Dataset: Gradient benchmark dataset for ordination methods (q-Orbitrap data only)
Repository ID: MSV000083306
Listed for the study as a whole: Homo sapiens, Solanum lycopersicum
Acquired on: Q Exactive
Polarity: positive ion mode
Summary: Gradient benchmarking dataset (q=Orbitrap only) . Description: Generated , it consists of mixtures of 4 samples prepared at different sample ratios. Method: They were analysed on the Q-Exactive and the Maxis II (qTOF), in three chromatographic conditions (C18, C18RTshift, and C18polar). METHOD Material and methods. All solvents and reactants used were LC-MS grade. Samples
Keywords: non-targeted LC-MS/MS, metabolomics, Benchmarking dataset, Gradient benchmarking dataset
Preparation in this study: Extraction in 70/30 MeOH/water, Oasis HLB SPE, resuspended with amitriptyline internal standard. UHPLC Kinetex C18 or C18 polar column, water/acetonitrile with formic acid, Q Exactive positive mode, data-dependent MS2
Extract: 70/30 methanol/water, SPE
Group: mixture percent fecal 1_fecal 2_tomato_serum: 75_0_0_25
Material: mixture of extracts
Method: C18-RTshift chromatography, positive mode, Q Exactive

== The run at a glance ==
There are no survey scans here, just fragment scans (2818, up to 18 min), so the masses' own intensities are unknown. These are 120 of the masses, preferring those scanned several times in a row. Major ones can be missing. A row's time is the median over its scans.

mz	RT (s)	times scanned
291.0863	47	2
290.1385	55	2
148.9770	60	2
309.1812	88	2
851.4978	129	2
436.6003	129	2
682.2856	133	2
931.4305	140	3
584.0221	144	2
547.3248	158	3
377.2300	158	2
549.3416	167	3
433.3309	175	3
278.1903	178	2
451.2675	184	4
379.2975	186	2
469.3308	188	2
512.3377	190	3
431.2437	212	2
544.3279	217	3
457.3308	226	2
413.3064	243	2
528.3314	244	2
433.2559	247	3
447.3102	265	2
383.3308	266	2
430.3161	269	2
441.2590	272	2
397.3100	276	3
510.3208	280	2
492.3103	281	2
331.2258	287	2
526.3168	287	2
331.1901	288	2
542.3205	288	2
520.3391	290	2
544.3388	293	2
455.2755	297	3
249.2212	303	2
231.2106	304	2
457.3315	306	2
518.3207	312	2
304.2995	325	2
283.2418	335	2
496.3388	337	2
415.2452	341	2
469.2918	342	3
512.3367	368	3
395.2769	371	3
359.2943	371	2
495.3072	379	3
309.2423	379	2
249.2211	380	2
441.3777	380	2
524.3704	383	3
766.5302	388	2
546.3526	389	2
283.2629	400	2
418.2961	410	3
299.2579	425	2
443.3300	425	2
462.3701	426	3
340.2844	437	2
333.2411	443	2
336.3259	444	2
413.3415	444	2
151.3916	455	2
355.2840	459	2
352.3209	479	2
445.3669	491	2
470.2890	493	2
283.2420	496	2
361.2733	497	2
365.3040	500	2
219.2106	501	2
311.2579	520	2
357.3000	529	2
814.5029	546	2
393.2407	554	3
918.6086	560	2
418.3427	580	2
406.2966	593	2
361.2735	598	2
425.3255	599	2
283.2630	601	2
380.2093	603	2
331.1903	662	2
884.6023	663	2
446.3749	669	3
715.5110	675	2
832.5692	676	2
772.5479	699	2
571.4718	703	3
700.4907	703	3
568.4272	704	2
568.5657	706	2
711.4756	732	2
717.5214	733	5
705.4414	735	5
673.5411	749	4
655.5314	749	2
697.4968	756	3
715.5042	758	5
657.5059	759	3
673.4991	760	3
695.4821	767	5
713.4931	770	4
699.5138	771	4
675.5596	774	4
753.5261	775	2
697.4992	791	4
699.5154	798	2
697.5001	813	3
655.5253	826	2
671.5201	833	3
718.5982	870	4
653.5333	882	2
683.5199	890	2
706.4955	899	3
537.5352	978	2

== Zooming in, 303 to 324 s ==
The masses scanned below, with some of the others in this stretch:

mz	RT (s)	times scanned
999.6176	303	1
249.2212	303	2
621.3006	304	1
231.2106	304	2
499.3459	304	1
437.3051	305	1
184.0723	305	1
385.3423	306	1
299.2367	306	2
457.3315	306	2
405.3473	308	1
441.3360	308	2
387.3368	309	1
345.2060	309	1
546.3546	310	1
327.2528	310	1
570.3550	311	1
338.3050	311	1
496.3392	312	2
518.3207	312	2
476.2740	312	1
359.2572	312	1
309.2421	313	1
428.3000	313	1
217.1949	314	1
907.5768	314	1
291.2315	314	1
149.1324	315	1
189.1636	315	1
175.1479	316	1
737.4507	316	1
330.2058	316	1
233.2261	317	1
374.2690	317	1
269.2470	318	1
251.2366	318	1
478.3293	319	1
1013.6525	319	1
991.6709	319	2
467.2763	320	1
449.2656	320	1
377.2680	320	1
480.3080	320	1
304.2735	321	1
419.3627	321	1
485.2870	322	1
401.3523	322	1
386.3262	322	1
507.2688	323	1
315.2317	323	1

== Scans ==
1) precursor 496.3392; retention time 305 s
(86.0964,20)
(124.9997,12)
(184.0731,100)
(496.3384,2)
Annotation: Ion formula C24H51NO7P+; adduct and structure open.
Peaks: 86.0964 C5H12N+; 124.9997 C2H6O4P+; 184.0731 C5H15NO4P+; 496.3384 C24H51NO7P+ (precursor)

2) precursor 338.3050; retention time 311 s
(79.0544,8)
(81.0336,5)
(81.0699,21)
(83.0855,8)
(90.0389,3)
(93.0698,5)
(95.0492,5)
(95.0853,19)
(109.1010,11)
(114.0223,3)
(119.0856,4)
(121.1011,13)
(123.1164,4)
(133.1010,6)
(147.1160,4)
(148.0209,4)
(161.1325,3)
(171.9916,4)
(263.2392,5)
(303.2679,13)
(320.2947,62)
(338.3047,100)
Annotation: Ion formula C21H40NO2+; adduct and structure open.
Peaks: 79.0544 C6H7+; 81.0336 C5H5O+; 81.0699 C6H9+; 83.0855 C6H11+; 93.0698 C7H9+; 95.0492 C6H7O+; 95.0853 C7H11+; 109.1010 C8H13+; 119.0856 C9H11+; 147.1160 C11H15+; 161.1325 C12H17+; 303.2679 C21H35O+ (H2O + NH3 lost); 320.2947 C21H38NO+ (H2O lost); 338.3047 C21H40NO2+ (precursor)

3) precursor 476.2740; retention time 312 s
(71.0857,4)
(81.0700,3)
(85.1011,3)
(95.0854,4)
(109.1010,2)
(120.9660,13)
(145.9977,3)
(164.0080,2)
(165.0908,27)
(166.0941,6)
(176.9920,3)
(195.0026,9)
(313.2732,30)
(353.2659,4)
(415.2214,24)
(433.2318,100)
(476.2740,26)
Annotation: Likely formula C21H44NO7P ([M+Na]+, ion C21H44NNaO7P+). Class: Glycerophospholipids.
Peaks: 95.0854 C7H11+; 165.0908 C10H13O2+; 195.0026 C3H9NaO6P+; 313.2732 C19H37O3+; 353.2659 C19H38NaO4+; 415.2214 C19H37NaO6P+ (C2H7NO lost); 433.2318 C19H39NaO7P+ (C2H5N lost); 476.2740 C21H44NNaO7P+ (precursor)

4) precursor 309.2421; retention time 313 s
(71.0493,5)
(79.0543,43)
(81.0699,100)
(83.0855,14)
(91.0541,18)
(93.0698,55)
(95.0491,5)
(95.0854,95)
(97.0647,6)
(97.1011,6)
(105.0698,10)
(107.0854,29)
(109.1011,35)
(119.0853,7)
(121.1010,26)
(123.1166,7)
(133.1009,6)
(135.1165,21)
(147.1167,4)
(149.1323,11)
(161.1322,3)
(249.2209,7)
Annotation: Tentatively the lipid MG 16:2 (C19H34O4, [M+H-H2O]+).
Peaks: 71.0493 C4H7O+; 79.0543 C6H7+; 81.0699 C6H9+; 83.0855 C6H11+; 91.0541 C7H7+; 93.0698 C7H9+; 95.0491 C6H7O+; 95.0854 C7H11+; 97.0647 C6H9O+; 97.1011 C7H13+; 105.0698 C8H9+; 107.0854 C8H11+; 109.1011 C8H13+; 119.0853 C9H11+; 149.1323 C11H17+; 249.2209 C17H29O+ (C2H4O2 lost)

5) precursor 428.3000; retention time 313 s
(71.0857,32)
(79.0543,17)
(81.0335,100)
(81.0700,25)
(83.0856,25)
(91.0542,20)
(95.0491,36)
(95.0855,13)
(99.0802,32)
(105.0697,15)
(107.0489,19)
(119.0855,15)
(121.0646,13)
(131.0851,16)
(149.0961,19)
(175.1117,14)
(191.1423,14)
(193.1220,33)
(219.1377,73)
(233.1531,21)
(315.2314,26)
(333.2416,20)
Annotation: Likely formula C23H38O6 ([M+NH4]+, ion C23H42NO6+).
Peaks: 71.0857 C5H11+; 79.0543 C6H7+; 81.0335 C5H5O+; 81.0700 C6H9+; 83.0856 C6H11+; 91.0542 C7H7+; 95.0491 C6H7O+; 95.0855 C7H11+; 99.0802 C6H11O+; 105.0697 C8H9+; 107.0489 C7H7O+; 119.0855 C9H11+; 121.0646 C8H9O+; 131.0851 C10H11+; 149.0961 C10H13O+; 175.1117 C12H15O+; 191.1423 C13H19O+; 193.1220 C12H17O2+; 219.1377 C14H19O2+; 233.1531 C15H21O2+; 315.2314 C21H31O2+; 333.2416 C21H33O3+

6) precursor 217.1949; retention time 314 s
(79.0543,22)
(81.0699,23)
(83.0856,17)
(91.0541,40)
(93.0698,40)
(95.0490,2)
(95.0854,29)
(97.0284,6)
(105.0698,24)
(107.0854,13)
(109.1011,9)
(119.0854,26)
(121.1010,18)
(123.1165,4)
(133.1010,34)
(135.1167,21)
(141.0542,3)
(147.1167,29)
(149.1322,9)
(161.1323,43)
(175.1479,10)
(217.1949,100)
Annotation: Ion formula C16H25+; adduct and structure open.
Peaks: 79.0543 C6H7+; 81.0699 C6H9+; 83.0856 C6H11+; 91.0541 C7H7+; 93.0698 C7H9+; 95.0854 C7H11+; 105.0698 C8H9+; 107.0854 C8H11+; 109.1011 C8H13+; 119.0854 C9H11+ (C7H14 lost); 147.1167 C11H15+ (C5H10 lost); 149.1322 C11H17+ (C5H8 lost); 161.1323 C12H17+ (C4H8 lost); 175.1479 C13H19+ (C3H6 lost); 217.1949 C16H25+ (precursor)

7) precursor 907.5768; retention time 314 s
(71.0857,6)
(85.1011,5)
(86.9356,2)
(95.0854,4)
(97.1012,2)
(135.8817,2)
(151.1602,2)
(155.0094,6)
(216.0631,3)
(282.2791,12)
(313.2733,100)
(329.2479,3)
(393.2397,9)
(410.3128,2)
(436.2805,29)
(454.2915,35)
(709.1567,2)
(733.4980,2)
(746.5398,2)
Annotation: Elutes with scan 3, and the two masses fit one molecule, C21H44NO7P, as [M+Na]+ there and [2M+H]+ here. That would make the ion C42H89N2O14P2+.
Peaks: 71.0857 C5H11+; 85.1011 C6H13+; 95.0854 C7H11+; 282.2791 C18H36NO+; 313.2733 C19H37O3+; 393.2397 C19H38O6P+; 436.2805 C21H43NO6P+; 454.2915 C21H45NO7P+

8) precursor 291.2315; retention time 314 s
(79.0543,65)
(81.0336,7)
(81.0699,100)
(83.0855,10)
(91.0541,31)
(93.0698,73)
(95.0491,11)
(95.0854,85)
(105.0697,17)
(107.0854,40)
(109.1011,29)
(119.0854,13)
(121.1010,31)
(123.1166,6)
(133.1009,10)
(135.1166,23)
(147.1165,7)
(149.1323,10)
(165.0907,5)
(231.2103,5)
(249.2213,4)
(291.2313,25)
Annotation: Elutes with scan 4, and the two masses fit one molecule, C19H34O4, as [M+H-H2O]+ there and [M+H-2H2O]+ here. The ion is then C19H31O2+.
Peaks: 79.0543 C6H7+; 81.0336 C5H5O+; 81.0699 C6H9+; 83.0855 C6H11+; 91.0541 C7H7+; 93.0698 C7H9+; 95.0491 C6H7O+; 95.0854 C7H11+; 105.0697 C8H9+; 107.0854 C8H11+; 109.1011 C8H13+; 119.0854 C9H11+; 147.1165 C11H15+; 149.1323 C11H17+; 165.0907 C10H13O2+; 231.2103 C17H27+ (C2H4O2 lost); 249.2213 C17H29O+ (C2H2O lost); 291.2313 C19H31O2+ (precursor)

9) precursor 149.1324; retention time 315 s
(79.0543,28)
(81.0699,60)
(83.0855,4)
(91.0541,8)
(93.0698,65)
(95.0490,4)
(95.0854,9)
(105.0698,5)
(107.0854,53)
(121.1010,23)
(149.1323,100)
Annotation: Ion formula C11H17+; adduct and structure open. May be an in-source fragment.
Peaks: 79.0543 C6H7+ (C5H10 lost); 81.0699 C6H9+ (C5H8 lost); 83.0855 C6H11+ (C5H6 lost); 91.0541 C7H7+ (C4H10 lost); 93.0698 C7H9+ (C4H8 lost); 95.0854 C7H11+ (C4H6 lost); 105.0698 C8H9+ (C3H8 lost); 107.0854 C8H11+ (C3H6 lost); 149.1323 C11H17+ (precursor)

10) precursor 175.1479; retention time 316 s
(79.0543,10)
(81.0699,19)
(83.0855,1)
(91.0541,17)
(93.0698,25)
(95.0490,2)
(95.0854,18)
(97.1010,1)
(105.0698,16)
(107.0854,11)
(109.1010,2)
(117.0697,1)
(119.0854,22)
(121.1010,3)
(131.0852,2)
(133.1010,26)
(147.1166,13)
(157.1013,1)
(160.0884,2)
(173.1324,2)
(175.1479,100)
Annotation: Ion formula C13H19+; adduct and structure open. May be an in-source fragment.
Peaks: 79.0543 C6H7+ (C7H12 lost); 81.0699 C6H9+ (C7H10 lost); 91.0541 C7H7+ (C6H12 lost); 93.0698 C7H9+ (C6H10 lost); 95.0854 C7H11+ (C6H8 lost); 105.0698 C8H9+ (C5H10 lost); 107.0854 C8H11+ (C5H8 lost); 109.1010 C8H13+ (C5H6 lost); 119.0854 C9H11+ (C4H8 lost); 131.0852 C10H11+ (C3H8 lost); 147.1166 C11H15+ (C2H4 lost); 175.1479 C13H19+ (precursor)

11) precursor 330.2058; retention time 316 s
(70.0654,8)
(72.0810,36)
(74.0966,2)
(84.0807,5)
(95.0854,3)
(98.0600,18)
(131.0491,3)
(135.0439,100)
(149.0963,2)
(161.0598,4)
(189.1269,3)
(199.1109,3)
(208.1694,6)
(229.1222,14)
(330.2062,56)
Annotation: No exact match. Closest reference: Piperolein B, O=C(CCCCCCC=Cc1ccc2c(c1)OCO2)N1CCCCC1 ([M+H]+ 344.2220), shifted by -14.0157 (-CH2). 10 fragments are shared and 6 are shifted. Formula C20H27NO3, [M+H]+. Reads as one CH2 fewer (demethylated form or lower homolog). The formula is firmer than the structure.
Peaks: 70.0654 C4H8N+; 72.0810 C4H10N+; 84.0807 C5H10N+; 95.0854 C7H11+; 98.0600 C5H8NO+; 131.0491 C9H7O+; 135.0439 C8H7O2+; 161.0598 C10H9O2+; 208.1694 C13H22NO+; 330.2062 C20H28NO3+ (precursor)

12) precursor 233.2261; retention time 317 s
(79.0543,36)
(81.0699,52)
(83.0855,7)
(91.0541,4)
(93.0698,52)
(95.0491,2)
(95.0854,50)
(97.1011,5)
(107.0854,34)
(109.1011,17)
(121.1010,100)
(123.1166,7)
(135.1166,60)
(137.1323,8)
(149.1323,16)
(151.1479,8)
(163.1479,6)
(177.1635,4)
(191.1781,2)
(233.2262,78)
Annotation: Ion formula C17H29+; adduct and structure open.
Peaks: 79.0543 C6H7+; 81.0699 C6H9+; 83.0855 C6H11+; 91.0541 C7H7+; 93.0698 C7H9+; 95.0854 C7H11+; 97.1011 C7H13+; 107.0854 C8H11+; 109.1011 C8H13+; 137.1323 C10H17+ (C7H12 lost); 149.1323 C11H17+ (C6H12 lost); 151.1479 C11H19+ (C6H10 lost); 163.1479 C12H19+ (C5H10 lost); 233.2262 C17H29+ (precursor)

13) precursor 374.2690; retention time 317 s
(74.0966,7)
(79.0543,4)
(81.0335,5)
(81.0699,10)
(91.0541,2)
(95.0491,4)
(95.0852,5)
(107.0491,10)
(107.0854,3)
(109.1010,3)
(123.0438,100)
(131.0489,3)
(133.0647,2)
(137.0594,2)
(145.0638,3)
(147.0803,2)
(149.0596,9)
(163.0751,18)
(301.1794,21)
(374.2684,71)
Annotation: Ion formula C23H36NO3+; adduct and structure open. Class: Phenols.
Peaks: 74.0966 C4H12N+; 81.0335 C5H5O+; 81.0699 C6H9+; 95.0491 C6H7O+; 95.0852 C7H11+; 107.0491 C7H7O+; 123.0438 C7H7O2+; 149.0596 C9H9O2+; 163.0751 C10H11O2+; 301.1794 C19H25O3+ (C4H11N lost); 374.2684 C23H36NO3+ (precursor)

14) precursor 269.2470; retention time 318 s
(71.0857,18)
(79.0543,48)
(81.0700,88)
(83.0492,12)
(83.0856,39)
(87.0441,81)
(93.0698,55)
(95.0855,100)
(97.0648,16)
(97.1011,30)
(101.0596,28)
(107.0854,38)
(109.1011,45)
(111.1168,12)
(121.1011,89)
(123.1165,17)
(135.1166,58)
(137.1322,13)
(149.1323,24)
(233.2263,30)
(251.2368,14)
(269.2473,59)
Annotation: Ion formula C17H33O2+; adduct and structure open.
Peaks: 71.0857 C5H11+; 79.0543 C6H7+; 81.0700 C6H9+; 83.0492 C5H7O+; 83.0856 C6H11+; 87.0441 C4H7O2+; 93.0698 C7H9+; 95.0855 C7H11+; 97.0648 C6H9O+; 97.1011 C7H13+; 101.0596 C5H9O2+; 107.0854 C8H11+; 109.1011 C8H13+; 111.1168 C8H15+; 137.1322 C10H17+; 233.2263 C17H29+ (2 H2O lost); 251.2368 C17H31O+ (H2O lost); 269.2473 C17H33O2+ (precursor)

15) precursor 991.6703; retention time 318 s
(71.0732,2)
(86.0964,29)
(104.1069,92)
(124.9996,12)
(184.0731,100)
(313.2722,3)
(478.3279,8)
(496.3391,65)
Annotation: Ion formula C48H101N2O14P2+; adduct and structure open. Class: Glycerophospholipids.
Peaks: 86.0964 C5H12N+; 104.1069 C5H14NO+; 124.9996 C2H6O4P+; 184.0731 C5H15NO4P+; 478.3279 C24H49NO6P+; 496.3391 C24H51NO7P+

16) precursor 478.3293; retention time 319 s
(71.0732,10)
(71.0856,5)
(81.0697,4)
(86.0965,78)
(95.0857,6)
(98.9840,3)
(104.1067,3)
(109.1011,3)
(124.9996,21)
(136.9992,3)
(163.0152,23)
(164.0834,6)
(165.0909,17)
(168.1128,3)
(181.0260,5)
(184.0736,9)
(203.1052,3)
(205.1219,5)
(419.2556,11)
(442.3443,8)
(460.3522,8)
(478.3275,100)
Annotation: Tentatively the lipid LPC 16:0 (C24H50NO7P, [M+H-H2O]+). A better scan would help confirm this.
Peaks: 71.0856 C5H11+; 81.0697 C6H9+; 86.0965 C5H12N+; 95.0857 C7H11+; 109.1011 C8H13+; 124.9996 C2H6O4P+; 163.0152 C5H8O4P+; 165.0909 C10H13O2+; 181.0260 C5H10O5P+; 184.0736 C5H15NO4P+; 205.1219 C13H17O2+; 419.2556 C21H40O6P+ (C3H9N lost); 478.3275 C24H49NO6P+ (precursor)

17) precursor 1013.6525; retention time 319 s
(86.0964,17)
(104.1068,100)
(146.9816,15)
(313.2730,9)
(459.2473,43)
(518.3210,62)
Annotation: Comes out with scan 16, and together they fit one molecule, C24H50NO7P, as [M+H-H2O]+ there and [2M+Na]+ here. That would make the ion C48H100N2NaO14P2+.
Peaks: 86.0964 C5H12N+; 104.1068 C5H14NO+; 146.9816 C2H5NaO4P+; 518.3210 C24H50NNaO7P+

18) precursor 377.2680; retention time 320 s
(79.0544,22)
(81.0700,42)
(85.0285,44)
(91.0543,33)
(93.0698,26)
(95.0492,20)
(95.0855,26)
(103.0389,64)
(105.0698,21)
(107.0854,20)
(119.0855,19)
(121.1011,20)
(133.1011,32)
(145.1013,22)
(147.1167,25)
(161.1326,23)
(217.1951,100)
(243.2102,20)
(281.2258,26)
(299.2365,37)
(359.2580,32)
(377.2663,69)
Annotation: Tentative composition C21H38NaO4+.
Peaks: 79.0544 C6H7+; 81.0700 C6H9+; 85.0285 C4H5O2+; 91.0543 C7H7+; 93.0698 C7H9+; 95.0492 C6H7O+; 95.0855 C7H11+; 103.0389 C4H7O3+; 105.0698 C8H9+; 107.0854 C8H11+; 119.0855 C9H11+; 145.1013 C11H13+; 147.1167 C11H15+; 161.1326 C12H17+; 217.1951 C16H25+; 243.2102 C18H27+; 281.2258 C21H29+; 299.2365 C21H31O+; 377.2663 C21H38NaO4+ (precursor)

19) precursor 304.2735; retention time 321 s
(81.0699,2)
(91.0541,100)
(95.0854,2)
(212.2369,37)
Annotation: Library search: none. Formula candidates: C19H34N3+, score 0.52. The first would be C19H33N3 as [M+H]+. Assuming C19H34N3+: assigned ions: 212.2369 C14H30N+, 91.0541 C7H7+.

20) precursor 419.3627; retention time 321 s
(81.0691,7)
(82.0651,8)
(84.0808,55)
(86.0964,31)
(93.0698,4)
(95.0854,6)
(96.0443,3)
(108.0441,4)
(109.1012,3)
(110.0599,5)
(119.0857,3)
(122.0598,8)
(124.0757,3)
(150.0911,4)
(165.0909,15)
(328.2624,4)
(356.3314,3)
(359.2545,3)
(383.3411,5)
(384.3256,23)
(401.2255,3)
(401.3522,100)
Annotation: Ion formula C26H47N2O2+; adduct and structure open.
Peaks: 81.0691 C6H9+; 82.0651 C5H8N+; 84.0808 C5H10N+; 86.0964 C5H12N+; 95.0854 C7H11+; 108.0441 C6H6NO+; 110.0599 C6H8NO+; 122.0598 C7H8NO+; 165.0909 C10H13O2+; 383.3411 C26H43N2+ (2 H2O lost); 384.3256 C26H42NO+ (H2O + NH3 lost); 401.3522 C26H45N2O+ (H2O lost)

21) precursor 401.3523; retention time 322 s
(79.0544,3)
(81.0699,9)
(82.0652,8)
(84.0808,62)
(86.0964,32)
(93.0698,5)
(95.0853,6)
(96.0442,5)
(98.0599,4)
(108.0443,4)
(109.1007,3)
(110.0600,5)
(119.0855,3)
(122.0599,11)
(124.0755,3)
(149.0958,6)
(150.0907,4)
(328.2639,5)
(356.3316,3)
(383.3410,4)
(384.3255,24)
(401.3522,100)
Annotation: Tentative composition C26H45N2O+.
Peaks: 79.0544 C6H7+; 81.0699 C6H9+; 82.0652 C5H8N+; 84.0808 C5H10N+; 86.0964 C5H12N+; 93.0698 C7H9+; 95.0853 C7H11+; 96.0442 C5H6NO+; 98.0599 C5H8NO+; 108.0443 C6H6NO+; 109.1007 C8H13+; 110.0600 C6H8NO+; 119.0855 C9H11+; 122.0599 C7H8NO+; 124.0755 C7H10NO+; 149.0958 C10H13O+; 150.0907 C9H12NO+; 328.2639 C22H34NO+ (C4H11N lost); 356.3316 C25H42N+ (CH3NO lost); 383.3410 C26H43N2+ (H2O lost); 384.3255 C26H42NO+ (NH3 lost); 401.3522 C26H45N2O+ (precursor)

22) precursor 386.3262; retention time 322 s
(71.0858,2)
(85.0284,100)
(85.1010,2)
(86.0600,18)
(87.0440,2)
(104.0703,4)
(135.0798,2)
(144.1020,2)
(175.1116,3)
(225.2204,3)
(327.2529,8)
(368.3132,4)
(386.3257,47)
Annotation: Lipid: CAR 15:0 (C22H43NO4, [M+H]+).
Peaks: 85.0284 C4H5O2+; 86.0600 C4H8NO+; 327.2529 C19H35O4+ (C3H9N lost); 386.3257 C22H44NO4+ (precursor)

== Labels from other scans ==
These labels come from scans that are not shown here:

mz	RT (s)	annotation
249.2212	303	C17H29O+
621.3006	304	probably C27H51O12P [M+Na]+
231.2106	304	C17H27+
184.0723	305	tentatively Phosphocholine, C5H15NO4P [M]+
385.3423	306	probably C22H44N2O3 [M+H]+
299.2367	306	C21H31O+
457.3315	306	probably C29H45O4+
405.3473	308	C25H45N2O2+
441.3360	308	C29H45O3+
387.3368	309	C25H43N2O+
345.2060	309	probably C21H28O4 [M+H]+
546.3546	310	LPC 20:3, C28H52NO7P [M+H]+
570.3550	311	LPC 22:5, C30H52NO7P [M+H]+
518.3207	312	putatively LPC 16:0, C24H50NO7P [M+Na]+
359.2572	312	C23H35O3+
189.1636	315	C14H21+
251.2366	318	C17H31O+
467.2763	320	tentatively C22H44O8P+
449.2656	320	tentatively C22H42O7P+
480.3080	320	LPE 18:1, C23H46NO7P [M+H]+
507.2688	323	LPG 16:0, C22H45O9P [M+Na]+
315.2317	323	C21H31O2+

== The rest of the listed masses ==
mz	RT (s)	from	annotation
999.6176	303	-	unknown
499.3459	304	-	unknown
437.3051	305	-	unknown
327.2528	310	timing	probably [M+H]+ of the molecule that gives 309.2421 (tentatively MG 16:2)
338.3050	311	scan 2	C21H40NO2+
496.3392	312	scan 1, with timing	probably [M+H]+ of the molecule that gives 518.3207 (putatively LPC 16:0)
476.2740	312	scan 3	probably C21H44NO7P [M+Na]+
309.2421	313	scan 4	tentatively MG 16:2, C19H34O4 [M+H-H2O]+
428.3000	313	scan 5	probably C23H38O6 [M+NH4]+
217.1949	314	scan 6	C16H25+
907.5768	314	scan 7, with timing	probably [2M+H]+ of the molecule that gives 476.2740 (C21H44NO7P)
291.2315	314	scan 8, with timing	probably [M+H-2H2O]+ of the molecule that gives 309.2421 (tentatively MG 16:2)
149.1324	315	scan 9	C11H17+
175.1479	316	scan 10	C13H19+
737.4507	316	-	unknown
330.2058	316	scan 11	probably C20H27NO3 [M+H]+
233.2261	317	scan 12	C17H29+
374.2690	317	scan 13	C23H36NO3+
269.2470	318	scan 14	C17H33O2+
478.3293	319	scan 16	tentatively LPC 16:0, C24H50NO7P [M+H-H2O]+
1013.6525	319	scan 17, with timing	probably [2M+Na]+ of the molecule that gives 478.3293 (tentatively LPC 16:0)
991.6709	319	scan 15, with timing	probably [2M+H]+ of the molecule that gives 478.3293 (tentatively LPC 16:0)
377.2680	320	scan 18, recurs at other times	tentatively C21H38NaO4+ (perhaps background, or a peak's tail)
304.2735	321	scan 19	unknown
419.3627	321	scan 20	C26H47N2O2+
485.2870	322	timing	probably [M+H]+ of the molecule that gives 507.2688 (LPG 16:0)
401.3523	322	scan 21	tentatively C26H45N2O+
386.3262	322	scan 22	CAR 15:0, C22H43NO4 [M+H]+

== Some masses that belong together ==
- At 312 s, 2 masses probably come from one molecule, putatively LPC 16:0 (C24H50NO7P): 518.3207 [M+Na]+ and 496.3392 [M+H]+.
- At 312 s, 2 masses probably come from one molecule, C21H44NO7P: 476.2740 [M+Na]+ and 907.5768 [2M+H]+.
- At 313 s, 3 masses probably come from one molecule, tentatively MG 16:2 (C19H34O4): 309.2421 [M+H-H2O]+, 327.2528 [M+H]+ and 291.2315 [M+H-2H2O]+.
- At 319 s, 3 masses probably come from one molecule, tentatively LPC 16:0 (C24H50NO7P): 478.3293 [M+H-H2O]+, 991.6709 [2M+H]+ and 1013.6525 [2M+Na]+.
- At 323 s, 2 masses probably come from one molecule, LPG 16:0 (C22H45O9P): 507.2688 [M+Na]+ and 485.2870 [M+H]+.